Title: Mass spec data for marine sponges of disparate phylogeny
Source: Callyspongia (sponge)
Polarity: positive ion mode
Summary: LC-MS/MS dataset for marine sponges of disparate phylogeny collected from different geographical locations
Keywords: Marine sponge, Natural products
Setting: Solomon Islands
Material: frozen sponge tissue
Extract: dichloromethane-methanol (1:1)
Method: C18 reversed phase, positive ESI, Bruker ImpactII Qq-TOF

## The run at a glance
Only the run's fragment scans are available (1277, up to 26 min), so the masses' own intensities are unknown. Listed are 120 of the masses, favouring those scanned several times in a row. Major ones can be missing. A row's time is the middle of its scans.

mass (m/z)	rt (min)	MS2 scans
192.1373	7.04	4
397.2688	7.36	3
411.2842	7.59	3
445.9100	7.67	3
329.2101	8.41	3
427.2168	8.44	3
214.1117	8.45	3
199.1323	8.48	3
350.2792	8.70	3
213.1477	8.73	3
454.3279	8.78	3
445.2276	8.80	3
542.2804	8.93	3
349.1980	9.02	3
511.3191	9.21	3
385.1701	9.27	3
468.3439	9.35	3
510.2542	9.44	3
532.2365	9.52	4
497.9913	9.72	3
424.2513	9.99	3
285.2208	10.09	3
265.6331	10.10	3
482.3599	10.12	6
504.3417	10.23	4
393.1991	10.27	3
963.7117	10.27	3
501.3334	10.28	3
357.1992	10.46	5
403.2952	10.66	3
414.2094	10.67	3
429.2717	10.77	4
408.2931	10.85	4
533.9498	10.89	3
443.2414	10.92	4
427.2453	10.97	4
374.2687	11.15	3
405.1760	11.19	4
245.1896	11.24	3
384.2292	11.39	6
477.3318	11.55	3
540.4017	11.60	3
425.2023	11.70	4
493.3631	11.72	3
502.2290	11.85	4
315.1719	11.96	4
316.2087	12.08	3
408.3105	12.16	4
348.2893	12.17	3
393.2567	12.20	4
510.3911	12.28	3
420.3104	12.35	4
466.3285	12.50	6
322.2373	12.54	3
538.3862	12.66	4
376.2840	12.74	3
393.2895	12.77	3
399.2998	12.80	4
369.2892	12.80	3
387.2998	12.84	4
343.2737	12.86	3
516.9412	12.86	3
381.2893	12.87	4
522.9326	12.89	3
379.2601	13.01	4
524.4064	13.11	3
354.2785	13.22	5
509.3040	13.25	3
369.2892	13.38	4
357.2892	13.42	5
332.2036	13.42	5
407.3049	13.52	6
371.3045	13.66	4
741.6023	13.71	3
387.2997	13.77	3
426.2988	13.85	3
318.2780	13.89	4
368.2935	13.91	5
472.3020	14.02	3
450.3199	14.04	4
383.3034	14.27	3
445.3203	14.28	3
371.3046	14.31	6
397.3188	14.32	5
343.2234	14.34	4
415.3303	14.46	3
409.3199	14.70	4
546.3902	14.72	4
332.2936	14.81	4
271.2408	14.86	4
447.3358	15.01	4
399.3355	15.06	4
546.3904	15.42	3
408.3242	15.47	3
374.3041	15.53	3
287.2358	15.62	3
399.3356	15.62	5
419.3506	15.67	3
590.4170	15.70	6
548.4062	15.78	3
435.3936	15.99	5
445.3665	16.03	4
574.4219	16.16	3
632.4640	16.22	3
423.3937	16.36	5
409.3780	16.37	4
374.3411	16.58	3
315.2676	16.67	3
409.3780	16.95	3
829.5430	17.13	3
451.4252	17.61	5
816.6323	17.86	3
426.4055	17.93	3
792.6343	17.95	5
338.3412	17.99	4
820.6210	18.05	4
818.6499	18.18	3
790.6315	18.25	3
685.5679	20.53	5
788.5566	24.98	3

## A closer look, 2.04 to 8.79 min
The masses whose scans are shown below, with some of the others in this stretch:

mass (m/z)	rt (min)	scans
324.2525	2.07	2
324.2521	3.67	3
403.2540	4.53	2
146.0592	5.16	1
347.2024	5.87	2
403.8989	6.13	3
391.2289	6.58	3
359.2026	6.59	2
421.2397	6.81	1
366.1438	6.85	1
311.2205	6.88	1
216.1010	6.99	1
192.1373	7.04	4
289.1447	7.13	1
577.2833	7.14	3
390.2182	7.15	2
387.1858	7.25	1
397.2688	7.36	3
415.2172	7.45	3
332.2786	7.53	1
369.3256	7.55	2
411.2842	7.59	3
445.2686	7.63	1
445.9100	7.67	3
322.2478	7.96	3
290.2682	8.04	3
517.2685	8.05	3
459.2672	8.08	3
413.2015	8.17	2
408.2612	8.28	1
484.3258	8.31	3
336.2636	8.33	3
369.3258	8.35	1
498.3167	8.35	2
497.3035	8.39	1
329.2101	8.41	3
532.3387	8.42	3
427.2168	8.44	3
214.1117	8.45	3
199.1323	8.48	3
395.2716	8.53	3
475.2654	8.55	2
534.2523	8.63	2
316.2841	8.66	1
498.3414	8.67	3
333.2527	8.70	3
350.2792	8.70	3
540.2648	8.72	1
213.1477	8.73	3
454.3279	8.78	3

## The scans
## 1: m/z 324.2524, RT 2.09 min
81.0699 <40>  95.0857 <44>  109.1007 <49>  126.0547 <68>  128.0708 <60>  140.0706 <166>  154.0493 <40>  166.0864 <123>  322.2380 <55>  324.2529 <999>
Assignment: Likely formula C19H33NO3 ([M+H]+, ion C19H34NO3+). Confidence 0.99.
Possible structures for C19H33NO3 [M+H]+ (probability):
- Melophlin O, CCC(C)CCCCCCCCC(O)=C1C(=O)C(C)N(C)C1=O (15%)
- Melophlin N, CC(C)CCCCCCCCCC(O)=C1C(=O)C(C)N(C)C1=O (12%)
- Melophlin C, CCCCCCCC(C)CCCC(O)=C1C(=O)C(C)N(C)C1=O (9%)
- melophlin B, CCCCCCCCC(C)CCC(O)=C1C(=O)C(C)N(C)C1=O (6%)
- something else (58%)
Annotated peaks:
- m/z 81.0699 C6H9+
- m/z 95.0857 C7H11+
- m/z 109.1007 C8H13+
- m/z 126.0547 C6H8NO2+
- m/z 128.0708 C6H10NO2+
- m/z 140.0706 C7H10NO2+
- m/z 154.0493 C7H8NO3+
- m/z 166.0864 C9H12NO2+
- m/z 324.2529 precursor

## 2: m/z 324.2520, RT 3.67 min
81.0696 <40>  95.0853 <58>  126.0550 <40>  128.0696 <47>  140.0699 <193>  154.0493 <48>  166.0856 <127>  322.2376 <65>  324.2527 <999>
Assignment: Likely formula C19H33NO3 ([M+H]+, ion C19H34NO3+). Confidence 0.98.
Possible structures for C19H33NO3 [M+H]+ (probability):
- Melophlin O, CCC(C)CCCCCCCCC(O)=C1C(=O)C(C)N(C)C1=O (15%)
- Melophlin N, CC(C)CCCCCCCCCC(O)=C1C(=O)C(C)N(C)C1=O (12%)
- Melophlin C, CCCCCCCC(C)CCCC(O)=C1C(=O)C(C)N(C)C1=O (9%)
- melophlin B, CCCCCCCCC(C)CCC(O)=C1C(=O)C(C)N(C)C1=O (6%)
- something else (58%)
Annotated peaks:
- m/z 81.0696 C6H9+
- m/z 95.0853 C7H11+
- m/z 126.0550 C6H8NO2+
- m/z 128.0696 C6H10NO2+
- m/z 140.0699 C7H10NO2+
- m/z 154.0493 C7H8NO3+
- m/z 166.0856 C9H12NO2+
- m/z 324.2527 precursor

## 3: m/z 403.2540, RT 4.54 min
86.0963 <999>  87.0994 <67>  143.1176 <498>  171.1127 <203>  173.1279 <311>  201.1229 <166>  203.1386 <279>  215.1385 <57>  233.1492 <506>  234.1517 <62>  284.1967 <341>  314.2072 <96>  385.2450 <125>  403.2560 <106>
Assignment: Likely formula C18H34N4O6 ([M+H]+, ion C18H35N4O6+). Confidence 0.95.
Annotated peaks:
- m/z 86.0963 C5H12N+
- m/z 143.1176 C7H15N2O+
- m/z 171.1127 C8H15N2O2+
- m/z 173.1279 C8H17N2O2+
- m/z 201.1229 C9H17N2O3+
- m/z 203.1386 C9H19N2O3+
- m/z 215.1385 C10H19N2O3+
- m/z 233.1492 C10H21N2O4+
- m/z 284.1967 C14H26N3O3+
- m/z 314.2072 C15H28N3O4+
- m/z 385.2450 C18H33N4O5+
- m/z 403.2560 precursor

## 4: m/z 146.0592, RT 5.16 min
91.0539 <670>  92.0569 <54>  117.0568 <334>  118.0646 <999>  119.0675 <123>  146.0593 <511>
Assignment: Composition C9H8NO+; not identified further. Confidence 1.00.
Annotated peaks:
- m/z 91.0539 C7H7+
- m/z 117.0568 C8H7N+•
- m/z 118.0646 C8H8N+
- m/z 146.0593 precursor

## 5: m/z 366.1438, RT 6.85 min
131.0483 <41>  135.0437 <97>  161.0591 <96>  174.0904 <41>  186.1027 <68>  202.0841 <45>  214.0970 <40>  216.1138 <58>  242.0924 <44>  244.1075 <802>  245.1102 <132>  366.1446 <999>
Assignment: [M+H]+ of C20H19N3O4; best candidate, uncertain: Leucettamine A, Cn1c(Cc2ccc3c(c2)OCO3)c(Cc2ccc3c(c2)OCO3)[nH]c1=N. Confidence 0.68.
Possible structures for C20H19N3O4 [M+H]+ (probability):
- Leucettamine A, Cn1c(Cc2ccc3c(c2)OCO3)c(Cc2ccc3c(c2)OCO3)[nH]c1=N (68%)
- something else (32%)
Annotated peaks:
- m/z 131.0483 C9H7O+
- m/z 135.0437 C8H7O2+
- m/z 161.0591 C10H9O2+
- m/z 174.0904 C11H12NO+
- m/z 186.1027 C11H12N3+
- m/z 214.0970 C12H12N3O+
- m/z 242.0924 C13H12N3O2+
- m/z 244.1075 C13H14N3O2+
- m/z 366.1446 precursor

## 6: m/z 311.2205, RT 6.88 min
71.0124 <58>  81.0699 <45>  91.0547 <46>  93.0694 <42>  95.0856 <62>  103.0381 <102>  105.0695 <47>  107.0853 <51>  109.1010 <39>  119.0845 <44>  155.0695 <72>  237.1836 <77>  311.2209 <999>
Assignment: Composition C18H31O4+; not identified further. Confidence 0.99.
Annotated peaks:
- m/z 71.0124 C3H3O2+
- m/z 81.0699 C6H9+
- m/z 91.0547 C7H7+
- m/z 93.0694 C7H9+
- m/z 95.0856 C7H11+
- m/z 103.0381 C4H7O3+
- m/z 105.0695 C8H9+
- m/z 107.0853 C8H11+
- m/z 109.1010 C8H13+
- m/z 119.0845 C9H11+
- m/z 155.0695 C8H11O3+
- m/z 237.1836 C15H25O2+
- m/z 311.2209 precursor

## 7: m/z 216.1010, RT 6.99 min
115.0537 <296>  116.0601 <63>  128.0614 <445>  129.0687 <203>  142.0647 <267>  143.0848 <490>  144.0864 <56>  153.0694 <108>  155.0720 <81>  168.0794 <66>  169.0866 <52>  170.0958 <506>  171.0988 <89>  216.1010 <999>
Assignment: Likely formula C13H13NO2 ([M+H]+, ion C13H14NO2+). Confidence 0.83.
Annotated peaks:
- m/z 115.0537 C9H7+
- m/z 128.0614 C10H8+•
- m/z 129.0687 C10H9+
- m/z 142.0647 C10H8N+
- m/z 143.0848 C11H11+
- m/z 153.0694 C12H9+
- m/z 155.0720 C11H9N+•
- m/z 168.0794 C12H10N+
- m/z 170.0958 C12H12N+
- m/z 216.1010 precursor

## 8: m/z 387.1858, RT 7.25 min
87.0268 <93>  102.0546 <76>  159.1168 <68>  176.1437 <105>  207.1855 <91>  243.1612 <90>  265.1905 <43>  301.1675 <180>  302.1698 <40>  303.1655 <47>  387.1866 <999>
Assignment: By mass alone: 159.1168 C12H15+, 102.0546 C4H8NO2+.

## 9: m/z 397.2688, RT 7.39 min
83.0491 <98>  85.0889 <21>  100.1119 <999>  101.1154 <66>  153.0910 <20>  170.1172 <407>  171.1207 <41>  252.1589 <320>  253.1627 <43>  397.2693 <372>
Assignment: Candidate ion formulas, none certain: C21H37N2O5+, score 0.72. Top candidate: [M+H]+ of C21H36N2O5. Assuming C21H37N2O5+: assigned ions: 252.1589 C14H22NO3+, 170.1172 C9H16NO2+, 100.1119 C6H14N+, 83.0491 C5H7O+.

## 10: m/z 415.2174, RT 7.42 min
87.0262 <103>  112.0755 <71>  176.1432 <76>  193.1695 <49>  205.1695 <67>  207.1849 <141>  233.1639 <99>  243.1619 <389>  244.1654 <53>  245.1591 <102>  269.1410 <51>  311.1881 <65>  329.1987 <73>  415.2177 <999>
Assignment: By mass alone: 112.0755 C6H10NO+.

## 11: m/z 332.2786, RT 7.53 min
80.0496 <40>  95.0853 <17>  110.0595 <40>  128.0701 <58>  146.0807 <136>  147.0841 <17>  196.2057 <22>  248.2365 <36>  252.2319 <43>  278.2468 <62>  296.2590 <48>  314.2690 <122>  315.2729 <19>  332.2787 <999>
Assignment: Likely formula C18H37NO4 ([M+H]+, ion C18H38NO4+). Confidence 0.97.
Possible structures for C18H37NO4 [M+H]+ (probability):
- batzellaside A, CCCCCCCCCCC(O)CC1CC(O)C(O)C(CO)N1 (15%)
- 1-dodecyl-2-(hydroxymethyl)piperidine-3,4,5-triol, CCCCCCCCCCCCN1CC(O)C(O)C(O)C1CO (12%)
- CCCCCCCCCCCCC(O)C1NC(CO)C(O)C1O (4%)
- something else (69%)
Annotated peaks:
- m/z 80.0496 C5H6N+
- m/z 95.0853 C7H11+
- m/z 110.0595 C6H8NO+
- m/z 128.0701 C6H10NO2+
- m/z 146.0807 C6H12NO3+
- m/z 196.2057 C13H26N+
- m/z 248.2365 C17H30N+
- m/z 252.2319 C16H30NO+
- m/z 278.2468 C18H32NO+
- m/z 296.2590 C18H34NO2+
- m/z 314.2690 C18H36NO3+
- m/z 332.2787 precursor

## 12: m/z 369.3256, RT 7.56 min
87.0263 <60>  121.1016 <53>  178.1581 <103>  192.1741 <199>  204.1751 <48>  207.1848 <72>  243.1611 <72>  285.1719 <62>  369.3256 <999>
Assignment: Likely formula C25H40N2 ([M+H]+, ion C25H41N2+). Confidence 0.70.
Possible structures for C25H40N2 [M+H]+ (probability):
- 1,3-bis(1-tricyclo[5.3.1.03,9]undecanyl)imidazolidine, C1CC2CC3CC(N4CCN(C56CC7CCCC(C5)C(C7)C6)C4)(C2)CC3C1 (17%)
- 1,4-bis(2-adamantyl)-1,4-diazepane, C1CN(C2C3CC4CC(C3)CC2C4)CCN(C2C3CC4CC(C3)CC2C4)C1 (6%)
- something else (77%)
Annotated peaks:
- m/z 121.1016 C9H13+
- m/z 178.1581 C12H20N+
- m/z 192.1741 C13H22N+
- m/z 204.1751 C14H22N+
- m/z 207.1848 C13H23N2+
- m/z 369.3256 precursor

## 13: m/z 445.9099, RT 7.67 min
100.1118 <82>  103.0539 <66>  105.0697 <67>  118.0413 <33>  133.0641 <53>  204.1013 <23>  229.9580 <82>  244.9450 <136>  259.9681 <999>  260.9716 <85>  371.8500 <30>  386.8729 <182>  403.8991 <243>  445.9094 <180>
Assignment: Likely inorganic or metal-containing ion. Confidence 0.80.

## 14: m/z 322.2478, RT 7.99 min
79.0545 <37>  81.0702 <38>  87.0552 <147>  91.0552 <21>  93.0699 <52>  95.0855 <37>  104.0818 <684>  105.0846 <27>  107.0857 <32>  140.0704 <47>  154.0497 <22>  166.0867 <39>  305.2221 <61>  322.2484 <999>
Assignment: Likely formula C18H31N3O2 ([M+H]+, ion C18H32N3O2+). Confidence 0.92.
Annotated peaks:
- m/z 79.0545 C6H7+
- m/z 81.0702 C6H9+
- m/z 87.0552 C3H7N2O+
- m/z 93.0699 C7H9+
- m/z 95.0855 C7H11+
- m/z 104.0818 C3H10N3O+
- m/z 107.0857 C8H11+
- m/z 140.0704 C7H10NO2+
- m/z 166.0867 C9H12NO2+
- m/z 305.2221 C18H29N2O2+
- m/z 322.2484 precursor

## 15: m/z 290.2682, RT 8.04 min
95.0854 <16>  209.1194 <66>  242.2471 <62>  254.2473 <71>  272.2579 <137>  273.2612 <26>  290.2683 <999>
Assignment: Likely formula C16H35NO3 ([M+H]+, ion C16H36NO3+). Confidence 0.86.
Annotated peaks:
- m/z 95.0854 C7H11+
- m/z 242.2471 C15H32NO+
- m/z 254.2473 C16H32NO+
- m/z 272.2579 C16H34NO2+
- m/z 290.2683 precursor

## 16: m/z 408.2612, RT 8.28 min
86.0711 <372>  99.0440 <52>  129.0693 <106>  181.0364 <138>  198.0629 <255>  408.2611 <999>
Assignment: By mass alone: 129.0693 C10H9+, 99.0440 C5H7O2+.

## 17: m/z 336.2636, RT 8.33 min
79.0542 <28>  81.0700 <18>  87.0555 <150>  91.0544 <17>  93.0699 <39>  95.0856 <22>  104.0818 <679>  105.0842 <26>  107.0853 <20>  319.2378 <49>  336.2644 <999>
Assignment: Likely formula C19H33N3O2 ([M+H]+, ion C19H34N3O2+). Confidence 0.78.
Annotated peaks:
- m/z 79.0542 C6H7+
- m/z 87.0555 C3H7N2O+
- m/z 93.0699 C7H9+
- m/z 104.0818 C3H10N3O+
- m/z 319.2378 C19H31N2O2+
- m/z 336.2644 precursor

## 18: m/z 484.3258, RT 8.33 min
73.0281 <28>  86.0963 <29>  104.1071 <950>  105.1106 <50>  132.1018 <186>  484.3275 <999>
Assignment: Tentatively CCC=CCC=CCC=CCCCCCC(=O)OCC(O)COC(OCC[N+](C)(C)C)C(=O)[O-] or a related isomer (C26H45NO7, [M+H]+). Confidence 0.54.
Annotated peaks:
- m/z 104.1071 C5H14NO+
- m/z 132.1018 C6H14NO2+
- m/z 484.3275 precursor

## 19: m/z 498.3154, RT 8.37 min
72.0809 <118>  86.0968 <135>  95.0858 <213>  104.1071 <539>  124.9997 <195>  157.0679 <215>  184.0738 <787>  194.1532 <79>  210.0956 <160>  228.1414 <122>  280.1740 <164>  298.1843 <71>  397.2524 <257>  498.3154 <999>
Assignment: By mass alone: 104.1071 C5H14NO+, 95.0858 C7H11+, 86.0968 C5H12N+, 72.0809 C4H10N+. Often a marker: 104.1071 (choline); isomers are possible.

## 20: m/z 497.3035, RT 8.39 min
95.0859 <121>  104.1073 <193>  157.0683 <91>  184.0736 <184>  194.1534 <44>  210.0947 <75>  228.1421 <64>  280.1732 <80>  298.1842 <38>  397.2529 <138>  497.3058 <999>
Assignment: By mass alone: 104.1073 C5H14NO+, 95.0859 C7H11+. Often a marker: 104.1073 (choline); isomers are possible.

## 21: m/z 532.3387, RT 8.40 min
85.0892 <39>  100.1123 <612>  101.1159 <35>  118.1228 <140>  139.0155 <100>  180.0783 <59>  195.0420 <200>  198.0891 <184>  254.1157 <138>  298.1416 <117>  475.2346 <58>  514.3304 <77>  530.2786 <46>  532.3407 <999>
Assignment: Formula only (level 4): C27H50NO7P, [M+H]+.
Annotated peaks:
- m/z 100.1123 C6H14N+
- m/z 118.1228 C6H16NO+
- m/z 139.0155 C3H8O4P+
- m/z 180.0783 C6H15NO3P+
- m/z 195.0420 C6H12O5P+
- m/z 198.0891 C6H17NO4P+
- m/z 298.1416 C11H25NO6P+
- m/z 514.3304 C27H49NO6P+
- m/z 532.3407 precursor

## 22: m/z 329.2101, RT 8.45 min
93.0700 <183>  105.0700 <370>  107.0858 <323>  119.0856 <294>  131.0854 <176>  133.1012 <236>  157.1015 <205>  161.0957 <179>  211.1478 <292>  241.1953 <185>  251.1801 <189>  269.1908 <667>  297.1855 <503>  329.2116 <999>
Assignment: Composition C21H29O3+; not identified further. Confidence 1.00.
Annotated peaks:
- m/z 93.0700 C7H9+
- m/z 105.0700 C8H9+
- m/z 107.0858 C8H11+
- m/z 119.0856 C9H11+
- m/z 131.0854 C10H11+
- m/z 133.1012 C10H13+
- m/z 157.1015 C12H13+
- m/z 161.0957 C11H13O+
- m/z 211.1478 C16H19+
- m/z 241.1953 C18H25+
- m/z 297.1855 C20H25O2+
- m/z 329.2116 precursor

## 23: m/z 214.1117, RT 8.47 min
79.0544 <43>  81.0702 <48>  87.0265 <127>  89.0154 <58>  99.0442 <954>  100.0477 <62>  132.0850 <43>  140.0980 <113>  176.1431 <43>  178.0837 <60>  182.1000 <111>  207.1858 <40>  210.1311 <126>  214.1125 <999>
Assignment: By mass alone: 81.0702 C6H9+.

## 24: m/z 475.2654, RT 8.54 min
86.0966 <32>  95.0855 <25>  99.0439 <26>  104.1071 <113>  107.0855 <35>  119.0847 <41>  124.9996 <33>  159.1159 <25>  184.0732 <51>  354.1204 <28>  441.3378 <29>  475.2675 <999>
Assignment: By mass alone: 159.1159 C12H15+, 119.0847 C9H11+, 107.0855 C8H11+, 104.1071 C5H14NO+, 99.0439 C5H7O2+, 95.0855 C7H11+, 86.0966 C5H12N+. Often a marker: 104.1071 (choline); isomers are possible.

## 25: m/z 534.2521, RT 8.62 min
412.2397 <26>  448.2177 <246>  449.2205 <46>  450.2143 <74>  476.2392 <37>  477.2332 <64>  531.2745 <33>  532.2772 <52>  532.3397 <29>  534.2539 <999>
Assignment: Ion formula probably C24H40NO12+. Another ion of the same compound would help confirm this. Confidence 0.67.
Annotated peaks:
- m/z 448.2177 C20H34NO10+
- m/z 477.2332 C22H37O11+
- m/z 534.2539 precursor

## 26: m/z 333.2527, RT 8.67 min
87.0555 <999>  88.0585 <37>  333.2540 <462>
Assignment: Composition C20H33N2O2+; not identified further. Another ion of the same compound would help confirm this. Confidence 0.95.
Annotated peaks:
- m/z 87.0555 C3H7N2O+
- m/z 333.2540 precursor

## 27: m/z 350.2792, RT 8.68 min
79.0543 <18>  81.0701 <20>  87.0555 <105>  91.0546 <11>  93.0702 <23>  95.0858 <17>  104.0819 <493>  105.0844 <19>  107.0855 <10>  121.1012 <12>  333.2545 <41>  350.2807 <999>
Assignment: Likely formula C20H35N3O2 ([M+H]+, ion C20H36N3O2+). Confidence 0.93.
Annotated peaks:
- m/z 81.0701 C6H9+
- m/z 87.0555 C3H7N2O+
- m/z 93.0702 C7H9+
- m/z 104.0819 C3H10N3O+
- m/z 333.2545 C20H33N2O2+
- m/z 350.2807 precursor

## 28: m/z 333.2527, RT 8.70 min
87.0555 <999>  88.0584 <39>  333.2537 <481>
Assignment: Comes out with scan 27, and the two masses fit one molecule, C20H35N3O2, as [M+H]+ there and [M+H-NH3]+ here. So this ion is probably C20H33N2O2+.
Annotated peaks:
- m/z 87.0555 C3H7N2O+
- m/z 333.2537 precursor

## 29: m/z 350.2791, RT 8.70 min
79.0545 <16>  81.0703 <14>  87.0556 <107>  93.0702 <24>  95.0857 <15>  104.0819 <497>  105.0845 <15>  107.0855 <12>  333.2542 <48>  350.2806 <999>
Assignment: Likely formula C20H35N3O2 ([M+H]+, ion C20H36N3O2+). Confidence 0.93.
Annotated peaks:
- m/z 87.0556 C3H7N2O+
- m/z 93.0702 C7H9+
- m/z 104.0819 C3H10N3O+
- m/z 333.2542 C20H33N2O2+
- m/z 350.2806 precursor

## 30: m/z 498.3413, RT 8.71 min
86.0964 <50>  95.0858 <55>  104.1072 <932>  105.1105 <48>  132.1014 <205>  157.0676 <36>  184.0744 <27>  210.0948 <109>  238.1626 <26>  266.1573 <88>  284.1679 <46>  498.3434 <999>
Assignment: By mass alone: 104.1072 C5H14NO+, 95.0858 C7H11+, 86.0964 C5H12N+. Often a marker: 104.1072 (choline); isomers are possible.

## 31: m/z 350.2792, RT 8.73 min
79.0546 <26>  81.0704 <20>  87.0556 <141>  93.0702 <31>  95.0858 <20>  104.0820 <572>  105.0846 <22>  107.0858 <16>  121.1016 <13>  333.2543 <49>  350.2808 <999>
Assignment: Likely formula C20H35N3O2 ([M+H]+, ion C20H36N3O2+). Confidence 0.93.
Annotated peaks:
- m/z 79.0546 C6H7+
- m/z 87.0556 C3H7N2O+
- m/z 93.0702 C7H9+
- m/z 104.0820 C3H10N3O+
- m/z 333.2543 C20H33N2O2+
- m/z 350.2808 precursor

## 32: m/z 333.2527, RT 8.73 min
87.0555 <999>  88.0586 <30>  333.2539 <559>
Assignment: Elutes with scan 27, and together they fit one molecule, C20H35N3O2, as [M+H]+ there and [M+H-NH3]+ here. So this ion is probably C20H33N2O2+.
Annotated peaks:
- m/z 87.0555 C3H7N2O+
- m/z 333.2539 precursor

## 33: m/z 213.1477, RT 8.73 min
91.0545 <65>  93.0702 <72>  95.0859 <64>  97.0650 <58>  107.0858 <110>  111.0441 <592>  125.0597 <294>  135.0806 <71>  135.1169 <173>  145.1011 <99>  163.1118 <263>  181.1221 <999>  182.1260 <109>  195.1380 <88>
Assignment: Composition C12H21O3+; not identified further. Confidence 1.00.
Annotated peaks:
- m/z 91.0545 C7H7+
- m/z 93.0702 C7H9+
- m/z 95.0859 C7H11+
- m/z 97.0650 C6H9O+
- m/z 107.0858 C8H11+
- m/z 111.0441 C6H7O2+
- m/z 125.0597 C7H9O2+
- m/z 135.0806 C9H11O+
- m/z 135.1169 C10H15+
- m/z 145.1011 C11H13+
- m/z 163.1118 C11H15O+
- m/z 181.1221 C11H17O2+
- m/z 195.1380 C12H19O2+

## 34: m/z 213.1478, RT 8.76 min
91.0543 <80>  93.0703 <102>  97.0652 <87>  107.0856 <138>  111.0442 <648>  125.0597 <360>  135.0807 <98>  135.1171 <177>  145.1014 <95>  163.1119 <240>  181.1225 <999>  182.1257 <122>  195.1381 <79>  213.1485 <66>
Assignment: Composition C12H21O3+; not identified further. Confidence 1.00.
Annotated peaks:
- m/z 91.0543 C7H7+
- m/z 93.0703 C7H9+
- m/z 97.0652 C6H9O+
- m/z 107.0856 C8H11+
- m/z 111.0442 C6H7O2+
- m/z 125.0597 C7H9O2+
- m/z 135.0807 C9H11O+
- m/z 135.1171 C10H15+
- m/z 145.1014 C11H13+
- m/z 163.1119 C11H15O+
- m/z 181.1225 C11H17O2+
- m/z 195.1381 C12H19O2+

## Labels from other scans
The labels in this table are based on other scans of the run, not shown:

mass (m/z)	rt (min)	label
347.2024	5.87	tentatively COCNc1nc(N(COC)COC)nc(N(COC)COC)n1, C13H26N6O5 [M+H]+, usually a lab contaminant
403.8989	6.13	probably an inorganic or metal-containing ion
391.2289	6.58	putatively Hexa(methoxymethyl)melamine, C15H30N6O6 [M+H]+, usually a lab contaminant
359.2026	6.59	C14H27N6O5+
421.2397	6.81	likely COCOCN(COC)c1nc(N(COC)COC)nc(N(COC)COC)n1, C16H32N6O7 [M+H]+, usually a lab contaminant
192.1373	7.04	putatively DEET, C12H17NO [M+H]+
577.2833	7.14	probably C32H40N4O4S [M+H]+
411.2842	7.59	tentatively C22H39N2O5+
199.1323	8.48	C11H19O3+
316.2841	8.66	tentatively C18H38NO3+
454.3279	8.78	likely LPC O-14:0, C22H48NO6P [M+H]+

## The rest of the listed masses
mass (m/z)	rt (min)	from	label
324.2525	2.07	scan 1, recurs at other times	probably C19H33NO3 [M+H]+ (perhaps background, or a peak's tail)
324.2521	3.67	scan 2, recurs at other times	probably C19H33NO3 [M+H]+ (perhaps background, or a peak's tail)
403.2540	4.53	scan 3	probably C18H34N4O6 [M+H]+
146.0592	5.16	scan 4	C9H8NO+
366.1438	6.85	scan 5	tentatively Leucettamine A, C20H19N3O4 [M+H]+
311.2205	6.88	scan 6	C18H31O4+
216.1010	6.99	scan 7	probably C13H13NO2 [M+H]+
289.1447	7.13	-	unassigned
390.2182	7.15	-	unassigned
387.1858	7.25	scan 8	unassigned
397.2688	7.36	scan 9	unassigned
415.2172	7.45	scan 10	unassigned
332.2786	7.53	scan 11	probably C18H37NO4 [M+H]+
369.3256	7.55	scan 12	probably C25H40N2 [M+H]+
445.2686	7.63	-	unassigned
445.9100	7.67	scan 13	probably an inorganic or metal-containing ion
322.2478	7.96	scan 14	probably C18H31N3O2 [M+H]+
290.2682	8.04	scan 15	probably C16H35NO3 [M+H]+
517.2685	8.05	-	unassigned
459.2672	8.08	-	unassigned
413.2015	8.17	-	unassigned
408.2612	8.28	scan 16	unassigned
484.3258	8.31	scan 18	tentatively CCC=CCC=CCC=CCCCCCC(=O)OCC(O)COC(OCC[N+](C)(C)C)C(=O)[O-] or an isomer, C26H45NO7 [M+H]+
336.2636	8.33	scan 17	probably C19H33N3O2 [M+H]+
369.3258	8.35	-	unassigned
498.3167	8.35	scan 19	unassigned
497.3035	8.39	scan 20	unassigned
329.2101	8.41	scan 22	C21H29O3+
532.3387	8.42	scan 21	probably C27H50NO7P [M+H]+
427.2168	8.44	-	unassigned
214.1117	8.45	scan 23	unassigned
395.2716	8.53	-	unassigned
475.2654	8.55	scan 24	unassigned
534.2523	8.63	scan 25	tentatively C24H40NO12+
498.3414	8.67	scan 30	unassigned
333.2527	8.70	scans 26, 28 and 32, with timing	probably [M+H-NH3]+ of the molecule that gives 350.2792 (C20H35N3O2)
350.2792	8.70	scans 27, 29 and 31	probably C20H35N3O2 [M+H]+
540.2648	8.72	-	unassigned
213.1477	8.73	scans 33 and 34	C12H21O3+

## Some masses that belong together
- At 8.70 min, 2 masses probably come from one molecule, C20H35N3O2: 350.2792 [M+H]+ and 333.2527 [M+H-NH3]+.